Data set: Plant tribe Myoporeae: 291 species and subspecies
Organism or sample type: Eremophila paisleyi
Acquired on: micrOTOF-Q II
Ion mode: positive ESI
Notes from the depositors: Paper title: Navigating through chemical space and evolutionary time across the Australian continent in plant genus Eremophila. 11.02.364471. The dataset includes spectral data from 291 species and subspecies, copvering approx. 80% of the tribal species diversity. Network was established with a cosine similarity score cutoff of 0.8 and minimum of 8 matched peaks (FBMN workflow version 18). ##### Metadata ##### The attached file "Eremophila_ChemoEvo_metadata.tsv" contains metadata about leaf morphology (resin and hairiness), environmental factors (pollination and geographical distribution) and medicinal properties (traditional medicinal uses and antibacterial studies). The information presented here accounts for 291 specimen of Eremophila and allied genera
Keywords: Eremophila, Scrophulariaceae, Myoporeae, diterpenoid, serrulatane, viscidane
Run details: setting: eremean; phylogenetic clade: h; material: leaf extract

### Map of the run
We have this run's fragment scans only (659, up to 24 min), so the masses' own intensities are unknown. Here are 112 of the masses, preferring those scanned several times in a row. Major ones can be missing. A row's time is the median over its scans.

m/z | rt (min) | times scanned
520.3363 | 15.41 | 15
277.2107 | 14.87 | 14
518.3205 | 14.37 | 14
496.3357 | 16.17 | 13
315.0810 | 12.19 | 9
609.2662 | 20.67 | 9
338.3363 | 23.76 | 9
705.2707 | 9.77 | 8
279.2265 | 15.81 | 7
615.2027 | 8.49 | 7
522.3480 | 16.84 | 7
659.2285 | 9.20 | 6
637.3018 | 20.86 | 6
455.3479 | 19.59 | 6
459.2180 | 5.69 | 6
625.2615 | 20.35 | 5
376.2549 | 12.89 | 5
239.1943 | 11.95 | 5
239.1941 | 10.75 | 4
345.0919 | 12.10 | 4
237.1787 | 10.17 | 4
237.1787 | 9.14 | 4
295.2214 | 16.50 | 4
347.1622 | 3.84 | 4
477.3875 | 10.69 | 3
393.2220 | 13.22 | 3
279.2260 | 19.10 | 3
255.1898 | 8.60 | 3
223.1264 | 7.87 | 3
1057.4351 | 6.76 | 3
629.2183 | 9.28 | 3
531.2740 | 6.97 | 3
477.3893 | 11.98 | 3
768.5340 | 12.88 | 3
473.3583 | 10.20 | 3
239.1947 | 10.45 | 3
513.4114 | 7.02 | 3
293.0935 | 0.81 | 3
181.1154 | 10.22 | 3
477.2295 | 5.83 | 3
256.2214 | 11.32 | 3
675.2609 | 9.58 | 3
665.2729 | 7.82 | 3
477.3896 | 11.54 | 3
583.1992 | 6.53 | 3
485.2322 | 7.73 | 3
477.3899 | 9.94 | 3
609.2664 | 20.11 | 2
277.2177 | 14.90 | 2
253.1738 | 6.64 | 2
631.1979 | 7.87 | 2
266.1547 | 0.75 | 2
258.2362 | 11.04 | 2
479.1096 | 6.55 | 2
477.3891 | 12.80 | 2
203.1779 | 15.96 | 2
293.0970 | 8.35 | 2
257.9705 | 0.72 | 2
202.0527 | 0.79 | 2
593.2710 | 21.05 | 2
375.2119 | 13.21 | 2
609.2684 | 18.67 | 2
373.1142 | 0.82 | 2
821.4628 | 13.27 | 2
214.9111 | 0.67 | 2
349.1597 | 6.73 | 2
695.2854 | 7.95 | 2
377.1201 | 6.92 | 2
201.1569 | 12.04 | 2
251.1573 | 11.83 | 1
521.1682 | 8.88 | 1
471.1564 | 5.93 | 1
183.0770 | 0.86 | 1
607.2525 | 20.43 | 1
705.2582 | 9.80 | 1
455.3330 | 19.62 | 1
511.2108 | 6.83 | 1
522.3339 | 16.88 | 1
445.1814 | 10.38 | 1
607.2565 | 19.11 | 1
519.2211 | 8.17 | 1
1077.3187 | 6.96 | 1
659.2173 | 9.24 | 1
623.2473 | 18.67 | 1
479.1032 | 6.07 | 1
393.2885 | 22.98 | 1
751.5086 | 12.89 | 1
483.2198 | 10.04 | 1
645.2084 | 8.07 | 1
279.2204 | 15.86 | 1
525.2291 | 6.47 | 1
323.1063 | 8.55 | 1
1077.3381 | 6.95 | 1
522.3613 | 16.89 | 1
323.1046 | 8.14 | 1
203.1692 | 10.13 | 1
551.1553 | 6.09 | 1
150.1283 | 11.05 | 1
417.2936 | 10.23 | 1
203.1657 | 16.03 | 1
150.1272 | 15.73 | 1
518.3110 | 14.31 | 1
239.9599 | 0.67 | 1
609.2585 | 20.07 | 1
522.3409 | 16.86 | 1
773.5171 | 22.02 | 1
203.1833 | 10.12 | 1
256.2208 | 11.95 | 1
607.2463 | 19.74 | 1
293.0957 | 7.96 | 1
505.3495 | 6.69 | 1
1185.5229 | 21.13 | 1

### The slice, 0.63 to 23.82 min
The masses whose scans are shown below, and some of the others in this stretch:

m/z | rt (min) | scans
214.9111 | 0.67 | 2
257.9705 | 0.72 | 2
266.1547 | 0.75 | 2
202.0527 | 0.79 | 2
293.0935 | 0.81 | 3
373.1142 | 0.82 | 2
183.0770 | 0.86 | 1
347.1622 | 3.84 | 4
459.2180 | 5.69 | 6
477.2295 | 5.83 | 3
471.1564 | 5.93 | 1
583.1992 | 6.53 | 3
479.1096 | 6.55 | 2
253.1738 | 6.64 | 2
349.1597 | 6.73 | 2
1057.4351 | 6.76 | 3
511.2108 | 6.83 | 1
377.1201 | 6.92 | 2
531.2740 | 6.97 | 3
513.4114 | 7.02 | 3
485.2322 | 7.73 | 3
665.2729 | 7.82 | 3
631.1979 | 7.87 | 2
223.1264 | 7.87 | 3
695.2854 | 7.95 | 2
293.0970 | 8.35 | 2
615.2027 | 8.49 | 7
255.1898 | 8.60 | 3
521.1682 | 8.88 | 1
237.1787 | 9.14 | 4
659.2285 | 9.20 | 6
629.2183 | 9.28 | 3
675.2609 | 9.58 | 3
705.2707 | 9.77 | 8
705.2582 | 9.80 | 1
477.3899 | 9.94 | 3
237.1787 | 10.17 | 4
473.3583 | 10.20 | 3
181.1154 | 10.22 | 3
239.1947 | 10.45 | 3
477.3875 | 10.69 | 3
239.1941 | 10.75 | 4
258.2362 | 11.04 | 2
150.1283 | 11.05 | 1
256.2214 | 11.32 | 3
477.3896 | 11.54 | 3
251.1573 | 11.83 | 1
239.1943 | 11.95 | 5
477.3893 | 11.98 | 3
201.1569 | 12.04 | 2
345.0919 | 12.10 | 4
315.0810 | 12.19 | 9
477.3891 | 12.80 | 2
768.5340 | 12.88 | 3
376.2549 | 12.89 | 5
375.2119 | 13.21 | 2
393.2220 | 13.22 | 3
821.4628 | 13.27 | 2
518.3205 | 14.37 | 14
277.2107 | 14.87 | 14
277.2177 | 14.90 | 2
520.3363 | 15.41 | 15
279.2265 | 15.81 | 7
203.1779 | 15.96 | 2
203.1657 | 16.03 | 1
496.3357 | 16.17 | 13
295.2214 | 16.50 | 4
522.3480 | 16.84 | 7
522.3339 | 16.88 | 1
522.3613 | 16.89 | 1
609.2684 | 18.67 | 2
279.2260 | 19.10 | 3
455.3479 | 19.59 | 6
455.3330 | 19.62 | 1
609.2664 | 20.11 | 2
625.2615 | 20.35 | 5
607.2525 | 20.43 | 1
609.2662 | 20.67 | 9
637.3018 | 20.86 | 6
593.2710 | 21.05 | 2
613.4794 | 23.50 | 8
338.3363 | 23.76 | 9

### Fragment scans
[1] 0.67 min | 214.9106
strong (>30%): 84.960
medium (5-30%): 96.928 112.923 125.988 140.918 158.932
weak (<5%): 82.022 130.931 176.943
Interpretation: Likely inorganic or metal-containing ion.

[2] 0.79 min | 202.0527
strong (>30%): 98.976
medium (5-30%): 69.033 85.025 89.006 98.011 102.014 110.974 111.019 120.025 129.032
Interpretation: Probably not a sample metabolite as such: calcium adduct ion, CaC8H13NONa+.

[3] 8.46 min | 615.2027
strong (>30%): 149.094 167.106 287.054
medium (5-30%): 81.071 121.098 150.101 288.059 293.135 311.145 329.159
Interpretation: Tentatively CC(C)(O)C1CC=C(C(=O)OCC2OC(Oc3c(-c4ccc(O)cc4)oc4cc(O)cc(O)c4c3=O)C(O)C(O)C2O)CC1 or a related isomer (C31H34O13, [M+H]+). Likely class: Flavonoids. A better scan would help confirm this.
Peak formulas, by exact mass: 329.159: C16H25O7+; 287.054: C15H11O6+; 167.106: C10H15O2+; 149.094: C10H13O+; 81.071: C6H9+

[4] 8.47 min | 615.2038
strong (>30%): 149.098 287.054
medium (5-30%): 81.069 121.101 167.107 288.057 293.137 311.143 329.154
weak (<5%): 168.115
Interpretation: Tentatively CC(C)(O)C1CC=C(C(=O)OCC2OC(Oc3c(-c4ccc(O)cc4)oc4cc(O)cc(O)c4c3=O)C(O)C(O)C2O)CC1 or a related isomer (C31H34O13, [M+H]+). Likely class: Flavonoids.
Peak formulas, by exact mass: 329.154: C23H21O2+; 311.143: C23H19O+; 293.137: C16H21O5+; 287.054: C15H11O6+; 167.107: C10H15O2+; 149.098: C10H13O+; 81.069: C6H9+

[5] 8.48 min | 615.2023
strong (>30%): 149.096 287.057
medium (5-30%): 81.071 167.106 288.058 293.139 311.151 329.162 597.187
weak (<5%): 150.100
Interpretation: Ion C31H35O13+, likely [M+H]+ of C31H34O13; structure open. Likely class: Flavonoids. A better scan would help confirm this.
Structure candidates for C31H34O13 [M+H]+, most likely first: 17% CC(C)(O)C1CC=C(C(=O)OCC2OC(Oc3c(-c4ccc(O)cc4)oc4cc(O)cc(O)c4c3=O)C(O)C(O)C2O)CC1; 83% not listed
Peak formulas, by exact mass: 329.162: C16H25O7+; 311.151: C16H23O6+; 293.139: C16H21O5+; 287.057: C15H11O6+; 167.106: C10H15O2+; 149.096: C10H13O+; 81.071: C6H9+

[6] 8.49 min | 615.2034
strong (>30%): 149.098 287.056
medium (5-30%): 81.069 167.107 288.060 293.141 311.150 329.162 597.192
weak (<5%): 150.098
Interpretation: Ion C31H35O13+, likely [M+H]+ of C31H34O13; structure open. Likely class: Flavonoids. A better scan would help confirm this.
Structure candidates for C31H34O13 [M+H]+, most likely first: 17% CC(C)(O)C1CC=C(C(=O)OCC2OC(Oc3c(-c4ccc(O)cc4)oc4cc(O)cc(O)c4c3=O)C(O)C(O)C2O)CC1; 83% not listed
Peak formulas, by exact mass: 597.192: C31H33O12+ loss of H2O; 329.162: C16H25O7+; 311.150: C16H23O6+; 293.141: C16H21O5+; 287.056: C15H11O6+; 167.107: C10H15O2+; 149.098: C10H13O+; 81.069: C6H9+

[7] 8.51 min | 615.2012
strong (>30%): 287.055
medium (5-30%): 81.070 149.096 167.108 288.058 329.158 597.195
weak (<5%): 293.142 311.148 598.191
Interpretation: Ion C31H35O13+, likely [M+H]+ of C31H34O13; structure open. Likely class: Flavonoids. A better scan would help confirm this.
Structure candidates for C31H34O13 [M+H]+, most likely first: 17% CC(C)(O)C1CC=C(C(=O)OCC2OC(Oc3c(-c4ccc(O)cc4)oc4cc(O)cc(O)c4c3=O)C(O)C(O)C2O)CC1; 83% not listed
Peak formulas, by exact mass: 597.195: C31H33O12+ loss of H2O; 329.158: C16H25O7+; 311.148: C16H23O6+; 287.055: C15H11O6+; 167.108: C10H15O2+; 149.096: C10H13O+; 81.070: C6H9+

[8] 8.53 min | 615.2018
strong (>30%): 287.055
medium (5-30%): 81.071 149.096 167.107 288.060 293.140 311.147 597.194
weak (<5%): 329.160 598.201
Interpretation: Ion C31H35O13+, likely [M+H]+ of C31H34O13; structure open. Likely class: Flavonoids.
Structure candidates for C31H34O13 [M+H]+, most likely first: 21% CC(C)(O)C1CC=C(C(=O)OCC2OC(Oc3c(-c4ccc(O)cc4)oc4cc(O)cc(O)c4c3=O)C(O)C(O)C2O)CC1; 79% not listed
Peak formulas, by exact mass: 597.194: C31H33O12+ loss of H2O; 329.160: C16H25O7+; 311.147: C16H23O6+; 293.140: C16H21O5+; 287.055: C15H11O6+; 167.107: C10H15O2+; 149.096: C10H13O+; 81.071: C6H9+

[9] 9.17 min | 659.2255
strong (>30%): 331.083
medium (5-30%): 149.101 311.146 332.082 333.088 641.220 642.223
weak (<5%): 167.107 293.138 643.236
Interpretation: Ion C33H39O14+, likely [M+H]+ of C33H38O14; structure open. A better scan would help confirm this.
Peak formulas, by exact mass: 641.220: C33H37O13+ loss of H2O; 167.107: C10H15O2+

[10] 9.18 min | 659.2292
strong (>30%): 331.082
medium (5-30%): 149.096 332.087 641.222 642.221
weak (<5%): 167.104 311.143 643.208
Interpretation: Ion C33H39O14+, likely [M+H]+ of C33H38O14; structure open.
Peak formulas, by exact mass: 641.222: C33H37O13+ loss of H2O; 331.082: C17H15O7+; 149.096: C10H13O+

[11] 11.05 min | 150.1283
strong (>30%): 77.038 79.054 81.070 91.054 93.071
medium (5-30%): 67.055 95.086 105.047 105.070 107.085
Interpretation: The ion is C10H16N+.
Peak formulas, by exact mass: 107.085: C8H11+ loss of C2H5N; 105.070: C8H9+ loss of C2H7N; 95.086: C7H11+ loss of C3H5N; 93.071: C7H9+ loss of C3H7N; 91.054: C7H7+ loss of C3H9N; 81.070: C6H9+ loss of C4H7N; 79.054: C6H7+ loss of C4H9N; 77.038: C6H5+ loss of C4H11N; 67.055: C5H7+ loss of C5H9N

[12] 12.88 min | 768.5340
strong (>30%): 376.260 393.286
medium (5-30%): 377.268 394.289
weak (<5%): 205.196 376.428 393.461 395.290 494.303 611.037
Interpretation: Likely CC(C)(C)C(=O)Nc1cc(NC(=O)C(C)(C)C)cc(NC(=O)C(C)(C)C)c1 (C21H33N3O3, [2M+NH4]+). This ion alone may not settle the call.

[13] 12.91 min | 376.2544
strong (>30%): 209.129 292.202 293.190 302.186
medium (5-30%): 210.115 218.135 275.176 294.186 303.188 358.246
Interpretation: Elutes with scan 12, and together they fit one molecule, C21H33N3O3, as [2M+NH4]+ there and [M+H]+ here. So this ion is probably C21H34N3O3+.
Structure candidates for C21H33N3O3 [M+H]+, most likely first: 43% CC(C)(C)C(=O)Nc1cc(NC(=O)C(C)(C)C)cc(NC(=O)C(C)(C)C)c1; 4% CC(C)CC(=O)Nc1cc(NC(=O)C(C)(C)C)cc(NC(=O)C(C)(C)C)c1; 53% not listed
Peak formulas, by exact mass: 358.246: C21H32N3O2+ loss of H2O; 302.186: C17H24N3O2+ loss of C4H10O; 294.186: C20H24NO+; 292.202: C16H26N3O2+ loss of C5H8O; 275.176: C16H23N2O2+; 210.115: C11H16NO3+; 209.129: C11H17N2O2+

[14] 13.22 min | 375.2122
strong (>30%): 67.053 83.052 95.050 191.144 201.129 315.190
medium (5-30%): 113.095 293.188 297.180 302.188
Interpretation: Tentative composition C22H31O5+.
Peak formulas, by exact mass: 293.188: C21H25O+; 201.129: C14H17O+; 191.144: C13H19O+; 113.095: C7H13O+; 95.050: C6H7O+; 67.053: C5H7+

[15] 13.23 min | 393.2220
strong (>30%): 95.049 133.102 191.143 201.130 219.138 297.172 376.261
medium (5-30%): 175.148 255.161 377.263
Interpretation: Ion C22H33O6+, likely [M+H]+ of C22H32O6; structure open. Likely class: Prenol lipids. A better scan would help confirm this.
Structure candidates, most likely first: 11% Forskolin, C=CC1(C)CC(=O)C2(O)C(C)(O1)C(OC(C)=O)C(O)C1C(C)(C)CCC(O)C12C as [M+H-H2O]+; 6% C=CC1(C)CC(=O)C2(O)C(C)(O1)C(OC(C)=O)C=C1C(C)(C)CCC(O)C12C as [M+H]+; 5% C=CC1(C)CC(=O)C23C(C)(O1)C(OC(C)=O)C2(O)C1C(C)(C)CCC(O)C13C as [M+H]+; 78% not listed
Peak formulas, by exact mass: 297.172: C16H25O5+ loss of C6H8O; 255.161: C14H23O4+; 219.138: C14H19O2+; 191.143: C13H19O+; 175.148: C13H19+; 133.102: C10H13+; 95.049: C6H7O+

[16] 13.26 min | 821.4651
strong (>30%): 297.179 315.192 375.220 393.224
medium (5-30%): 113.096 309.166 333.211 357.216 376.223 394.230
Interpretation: Tentative composition C44H69O14+. A better scan would help confirm this.
Peak formulas, by exact mass: 375.220: C22H31O5+; 357.216: C15H33O9+; 315.192: C20H27O3+; 113.096: C7H13O+

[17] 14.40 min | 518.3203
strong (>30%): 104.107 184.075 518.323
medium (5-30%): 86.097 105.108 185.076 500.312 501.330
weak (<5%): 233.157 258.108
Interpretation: Ion C26H49NO7P+, likely [M+H]+ of C26H48NO7P; structure open. Likely class: Glycerophospholipids.
Peak formulas, by exact mass: 518.323: precursor; 500.312: C26H47NO6P+ loss of H2O; 104.107: C5H14NO+; 86.097: C5H12N+

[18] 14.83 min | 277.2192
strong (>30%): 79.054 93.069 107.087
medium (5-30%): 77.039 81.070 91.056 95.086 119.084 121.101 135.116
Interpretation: The ion is C18H29O2+. Likely class: Fatty Acyls.
Peak formulas, by exact mass: 135.116: C10H15+; 119.084: C9H11+; 107.087: C8H11+; 95.086: C7H11+; 93.069: C7H9+; 81.070: C6H9+; 79.054: C6H7+; 77.039: C6H5+

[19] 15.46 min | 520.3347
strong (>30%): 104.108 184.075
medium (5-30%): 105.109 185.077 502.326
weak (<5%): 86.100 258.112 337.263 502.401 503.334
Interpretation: A weak lead: LPC 18:2, C26H50NO7P, [M+H]+.
Peak formulas, by exact mass: 502.326: C26H49NO6P+ loss of H2O; 104.108: C5H14NO+

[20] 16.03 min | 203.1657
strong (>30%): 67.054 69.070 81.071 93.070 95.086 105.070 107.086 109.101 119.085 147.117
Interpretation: Tentative composition C11H23O3+. A better scan would help confirm this.
Peak formulas, by exact mass: 119.085: C9H11+; 109.101: C8H13+; 107.086: C8H11+; 105.070: C8H9+; 95.086: C7H11+; 93.070: C7H9+; 81.071: C6H9+; 69.070: C5H9+; 67.054: C5H7+

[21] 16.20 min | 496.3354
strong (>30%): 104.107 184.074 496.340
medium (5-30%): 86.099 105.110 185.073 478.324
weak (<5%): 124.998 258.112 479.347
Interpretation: The ion is C24H51NO7P+. Likely class: Glycerophospholipids.
Peak formulas, by exact mass: 496.340: precursor; 478.324: C24H49NO6P+ loss of H2O; 104.107: C5H14NO+

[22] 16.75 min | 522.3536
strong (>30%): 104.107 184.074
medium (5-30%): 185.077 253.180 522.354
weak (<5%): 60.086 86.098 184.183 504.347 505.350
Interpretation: The ion is C26H53NO7P+. Likely class: Glycerophospholipids.
Peak formulas, by exact mass: 522.354: precursor; 504.347: C26H51NO6P+ loss of H2O; 253.180: C15H25O3+; 104.107: C5H14NO+; 86.098: C5H12N+

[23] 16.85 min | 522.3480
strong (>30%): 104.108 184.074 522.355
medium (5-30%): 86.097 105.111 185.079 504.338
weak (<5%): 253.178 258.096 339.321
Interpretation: The ion is C26H53NO7P+. Likely class: Glycerophospholipids. A better scan would help confirm this.
Peak formulas, by exact mass: 522.355: precursor; 504.338: C26H51NO6P+ loss of H2O; 253.178: C15H25O3+; 104.108: C5H14NO+; 86.097: C5H12N+

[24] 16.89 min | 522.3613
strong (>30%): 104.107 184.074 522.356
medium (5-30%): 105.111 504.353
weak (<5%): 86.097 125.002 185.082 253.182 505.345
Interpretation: The ion is C26H53NO7P+. Likely class: Glycerophospholipids.
Peak formulas, by exact mass: 522.356: precursor; 104.107: C5H14NO+; 86.097: C5H12N+

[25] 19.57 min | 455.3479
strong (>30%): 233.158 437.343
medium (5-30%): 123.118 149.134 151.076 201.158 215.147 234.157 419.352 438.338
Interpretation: Tentative composition C30H47O3+. This spectrum alone may not be enough to confirm it. Much of the strong signal is not assigned to this ion.

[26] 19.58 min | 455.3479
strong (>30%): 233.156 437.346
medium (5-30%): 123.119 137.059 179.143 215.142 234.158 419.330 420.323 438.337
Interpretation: Tentative composition C30H47O3+. Much of the strong signal is not assigned to this ion.

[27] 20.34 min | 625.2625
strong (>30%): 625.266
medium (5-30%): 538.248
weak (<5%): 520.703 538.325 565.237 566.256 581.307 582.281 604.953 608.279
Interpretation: Tentative composition C32H42NaO11+.
Structure candidates for C32H42O11 [M+Na]+, most likely first: 16% CC(=O)OC1CC2C(C(O)C(=O)C3CC4OC4C(OC(C)=O)C32C)C2C3OC(=O)C(C)(O)C4(C)C(=O)CC(C)C(C34)C12C; 84% not listed
Peak formulas, by exact mass: 625.266: precursor; 565.237: C30H38NaO9+ loss of C2H4O2

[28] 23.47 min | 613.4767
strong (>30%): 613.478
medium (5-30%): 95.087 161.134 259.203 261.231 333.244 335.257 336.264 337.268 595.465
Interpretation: Ion C39H65O5+, likely [M+H]+ of C39H64O5; structure open. A better scan would help confirm this.
Peak formulas, by exact mass: 613.478: precursor; 595.465: C39H63O4+ loss of H2O; 335.257: C21H35O3+; 333.244: C21H33O3+; 259.203: C18H27O+; 161.134: C12H17+; 95.087: C7H11+

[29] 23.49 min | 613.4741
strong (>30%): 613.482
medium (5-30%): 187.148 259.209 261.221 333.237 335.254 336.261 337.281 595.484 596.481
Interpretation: Tentative composition C39H65O5+. A better scan would help confirm this.

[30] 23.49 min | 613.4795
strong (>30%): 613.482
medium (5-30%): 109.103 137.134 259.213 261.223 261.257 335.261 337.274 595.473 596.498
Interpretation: Ion C39H65O5+, likely [M+H]+ of C39H64O5; structure open.
Peak formulas, by exact mass: 613.482: precursor; 595.473: C39H63O4+ loss of H2O; 337.274: C21H37O3+; 335.261: C21H35O3+; 261.257: C19H33+; 261.223: C18H29O+; 137.134: C10H17+; 109.103: C8H13+

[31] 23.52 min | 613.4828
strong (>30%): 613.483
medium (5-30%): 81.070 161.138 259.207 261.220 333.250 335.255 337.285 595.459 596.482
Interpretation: Tentative composition C39H65O5+.
Peak formulas, by exact mass: 613.483: precursor; 337.285: C25H37+; 335.255: C21H35O3+; 261.220: C18H29O+; 259.207: C18H27O+; 81.070: C6H9+

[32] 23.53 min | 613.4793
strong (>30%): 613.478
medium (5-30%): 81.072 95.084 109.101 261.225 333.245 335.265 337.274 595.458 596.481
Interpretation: Tentative composition C39H65O5+. A better scan would help confirm this.

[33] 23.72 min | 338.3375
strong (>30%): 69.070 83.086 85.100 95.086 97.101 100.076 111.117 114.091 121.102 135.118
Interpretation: Tentative composition C22H44NO+.
Peak formulas, by exact mass: 135.118: C10H15+; 114.091: C6H12NO+; 111.117: C8H15+; 100.076: C5H10NO+; 97.101: C7H13+; 95.086: C7H11+; 85.100: C6H13+; 83.086: C6H11+; 69.070: C5H9+

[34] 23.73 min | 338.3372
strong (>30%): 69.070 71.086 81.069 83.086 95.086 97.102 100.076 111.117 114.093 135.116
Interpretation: Tentative composition C22H44NO+.
Peak formulas, by exact mass: 135.116: C10H15+; 114.093: C6H12NO+; 111.117: C8H15+; 100.076: C5H10NO+; 97.102: C7H13+; 95.086: C7H11+; 83.086: C6H11+; 81.069: C6H9+; 71.086: C5H11+; 69.070: C5H9+

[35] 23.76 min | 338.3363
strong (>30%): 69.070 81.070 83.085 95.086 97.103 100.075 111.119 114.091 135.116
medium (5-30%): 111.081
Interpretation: Tentative composition C22H44NO+.
Peak formulas, by exact mass: 135.116: C10H15+; 114.091: C6H12NO+; 111.081: C7H11O+; 100.075: C5H10NO+; 97.103: C7H13+; 95.086: C7H11+; 83.085: C6H11+; 81.070: C6H9+; 69.070: C5H9+

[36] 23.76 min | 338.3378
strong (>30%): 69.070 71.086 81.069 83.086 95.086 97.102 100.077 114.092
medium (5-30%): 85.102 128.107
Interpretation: Tentative composition C22H44NO+.
Peak formulas, by exact mass: 128.107: C7H14NO+; 114.092: C6H12NO+; 100.077: C5H10NO+; 97.102: C7H13+; 95.086: C7H11+; 85.102: C6H13+; 83.086: C6H11+; 81.069: C6H9+; 71.086: C5H11+; 69.070: C5H9+

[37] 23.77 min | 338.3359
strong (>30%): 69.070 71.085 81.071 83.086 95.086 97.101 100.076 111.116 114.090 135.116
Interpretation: Tentative composition C22H44NO+.
Peak formulas, by exact mass: 135.116: C10H15+; 114.090: C6H12NO+; 111.116: C8H15+; 100.076: C5H10NO+; 97.101: C7H13+; 95.086: C7H11+; 83.086: C6H11+; 81.071: C6H9+; 71.085: C5H11+; 69.070: C5H9+

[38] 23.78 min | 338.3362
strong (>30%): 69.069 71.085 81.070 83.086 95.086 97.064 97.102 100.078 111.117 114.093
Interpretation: Tentative composition C22H44NO+.
Peak formulas, by exact mass: 114.093: C6H12NO+; 111.117: C8H15+; 97.102: C7H13+; 97.064: C6H9O+; 95.086: C7H11+; 83.086: C6H11+; 81.070: C6H9+; 71.085: C5H11+; 69.069: C5H9+

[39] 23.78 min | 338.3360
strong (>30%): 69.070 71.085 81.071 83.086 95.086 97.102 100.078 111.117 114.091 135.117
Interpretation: Tentative composition C22H44NO+.
Peak formulas, by exact mass: 135.117: C10H15+; 114.091: C6H12NO+; 111.117: C8H15+; 97.102: C7H13+; 95.086: C7H11+; 83.086: C6H11+; 81.071: C6H9+; 71.085: C5H11+; 69.070: C5H9+

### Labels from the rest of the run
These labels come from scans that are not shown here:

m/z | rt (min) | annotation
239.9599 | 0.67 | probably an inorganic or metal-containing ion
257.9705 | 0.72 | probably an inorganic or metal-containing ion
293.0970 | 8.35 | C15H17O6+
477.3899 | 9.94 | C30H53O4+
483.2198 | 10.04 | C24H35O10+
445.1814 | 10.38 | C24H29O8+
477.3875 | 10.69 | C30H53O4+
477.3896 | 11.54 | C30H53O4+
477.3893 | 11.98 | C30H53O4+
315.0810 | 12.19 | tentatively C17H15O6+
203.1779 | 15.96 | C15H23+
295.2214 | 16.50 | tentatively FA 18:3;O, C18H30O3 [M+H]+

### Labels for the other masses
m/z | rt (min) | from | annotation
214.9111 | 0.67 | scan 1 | probably an inorganic or metal-containing ion
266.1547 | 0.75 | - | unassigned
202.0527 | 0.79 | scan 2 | probably a calcium adduct ion
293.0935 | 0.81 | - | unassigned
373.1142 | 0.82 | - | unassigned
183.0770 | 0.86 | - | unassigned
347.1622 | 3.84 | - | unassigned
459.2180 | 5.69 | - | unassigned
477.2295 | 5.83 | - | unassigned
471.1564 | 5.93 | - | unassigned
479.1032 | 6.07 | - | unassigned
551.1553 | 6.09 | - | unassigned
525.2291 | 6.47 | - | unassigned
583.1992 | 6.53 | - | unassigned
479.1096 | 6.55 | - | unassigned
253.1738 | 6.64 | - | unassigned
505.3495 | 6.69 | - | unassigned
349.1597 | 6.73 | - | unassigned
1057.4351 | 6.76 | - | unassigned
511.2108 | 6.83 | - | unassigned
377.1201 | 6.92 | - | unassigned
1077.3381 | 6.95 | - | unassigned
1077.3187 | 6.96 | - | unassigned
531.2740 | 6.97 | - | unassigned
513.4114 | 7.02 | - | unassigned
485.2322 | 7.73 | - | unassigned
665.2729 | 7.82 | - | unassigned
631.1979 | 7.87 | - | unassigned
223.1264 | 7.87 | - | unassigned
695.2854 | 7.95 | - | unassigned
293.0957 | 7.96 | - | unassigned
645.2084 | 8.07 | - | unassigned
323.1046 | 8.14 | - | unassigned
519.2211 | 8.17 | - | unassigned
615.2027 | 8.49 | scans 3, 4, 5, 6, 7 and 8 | tentatively CC(C)(O)C1CC=C(C(=O)OCC2OC(Oc3c(-c4ccc(O)cc4)oc4cc(O)cc(O)c4c3=O)C(O)C(O)C2O)CC1 or an isomer, C31H34O13 [M+H]+
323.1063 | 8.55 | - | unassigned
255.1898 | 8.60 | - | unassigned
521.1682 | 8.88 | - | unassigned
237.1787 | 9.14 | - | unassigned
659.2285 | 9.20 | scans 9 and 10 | probably C33H38O14 [M+H]+
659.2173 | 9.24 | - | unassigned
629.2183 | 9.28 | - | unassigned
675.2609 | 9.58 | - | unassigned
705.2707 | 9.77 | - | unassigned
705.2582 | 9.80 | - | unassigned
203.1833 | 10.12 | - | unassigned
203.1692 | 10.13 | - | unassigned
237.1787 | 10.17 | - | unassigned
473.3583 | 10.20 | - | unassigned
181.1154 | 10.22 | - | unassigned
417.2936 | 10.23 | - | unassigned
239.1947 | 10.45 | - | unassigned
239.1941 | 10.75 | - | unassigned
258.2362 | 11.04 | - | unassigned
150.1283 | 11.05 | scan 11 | C10H16N+
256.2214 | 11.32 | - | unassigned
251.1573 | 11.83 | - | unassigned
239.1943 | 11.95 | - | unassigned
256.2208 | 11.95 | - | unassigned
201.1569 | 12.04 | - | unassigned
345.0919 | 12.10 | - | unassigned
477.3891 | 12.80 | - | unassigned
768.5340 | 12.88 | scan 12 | likely CC(C)(C)C(=O)Nc1cc(NC(=O)C(C)(C)C)cc(NC(=O)C(C)(C)C)c1, C21H33N3O3 [2M+NH4]+, usually a lab contaminant
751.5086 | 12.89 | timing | probably [2M+H]+ of the molecule that gives 768.5340 (C21H33N3O3), usually a lab contaminant
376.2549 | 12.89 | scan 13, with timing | probably [M+H]+ of the molecule that gives 768.5340 (C21H33N3O3), usually a lab contaminant
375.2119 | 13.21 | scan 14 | tentatively C22H31O5+
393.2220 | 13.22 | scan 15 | probably C22H32O6 [M+H]+
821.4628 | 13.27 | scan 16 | tentatively C44H69O14+
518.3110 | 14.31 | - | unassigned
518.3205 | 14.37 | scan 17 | probably C26H48NO7P [M+H]+
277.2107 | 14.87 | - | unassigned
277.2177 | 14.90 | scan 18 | C18H29O2+
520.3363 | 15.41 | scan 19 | tentatively LPC 18:2, C26H50NO7P [M+H]+
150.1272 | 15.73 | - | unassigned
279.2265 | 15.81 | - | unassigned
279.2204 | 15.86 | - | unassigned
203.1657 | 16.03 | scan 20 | tentatively C11H23O3+
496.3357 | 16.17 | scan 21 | C24H51NO7P+
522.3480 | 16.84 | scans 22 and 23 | C26H53NO7P+
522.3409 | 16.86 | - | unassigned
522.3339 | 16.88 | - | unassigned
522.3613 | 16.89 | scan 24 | C26H53NO7P+
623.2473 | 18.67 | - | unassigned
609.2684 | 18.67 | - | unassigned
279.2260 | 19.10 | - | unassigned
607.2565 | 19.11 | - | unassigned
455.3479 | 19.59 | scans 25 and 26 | tentatively C30H47O3+ (the spectrum may be mixed)
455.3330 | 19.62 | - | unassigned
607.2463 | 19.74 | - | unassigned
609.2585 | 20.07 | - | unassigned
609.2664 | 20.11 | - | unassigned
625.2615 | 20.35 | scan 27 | tentatively C32H42NaO11+
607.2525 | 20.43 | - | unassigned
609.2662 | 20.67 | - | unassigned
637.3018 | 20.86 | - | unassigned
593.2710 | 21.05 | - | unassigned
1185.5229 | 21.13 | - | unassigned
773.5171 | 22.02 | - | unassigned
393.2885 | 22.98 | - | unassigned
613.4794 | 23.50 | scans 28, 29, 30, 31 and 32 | probably C39H64O5 [M+H]+
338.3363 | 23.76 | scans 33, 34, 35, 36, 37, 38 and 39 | tentatively C22H44NO+

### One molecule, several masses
- At 12.88 min, 3 masses probably come from one molecule, likely CC(C)(C)C(=O)Nc1cc(NC(=O)C(C)(C)C)cc(NC(=O)C(C)(C)C)c1 (C21H33N3O3), usually a lab contaminant: 768.5340 [2M+NH4]+, 376.2549 [M+H]+ and 751.5086 [2M+H]+.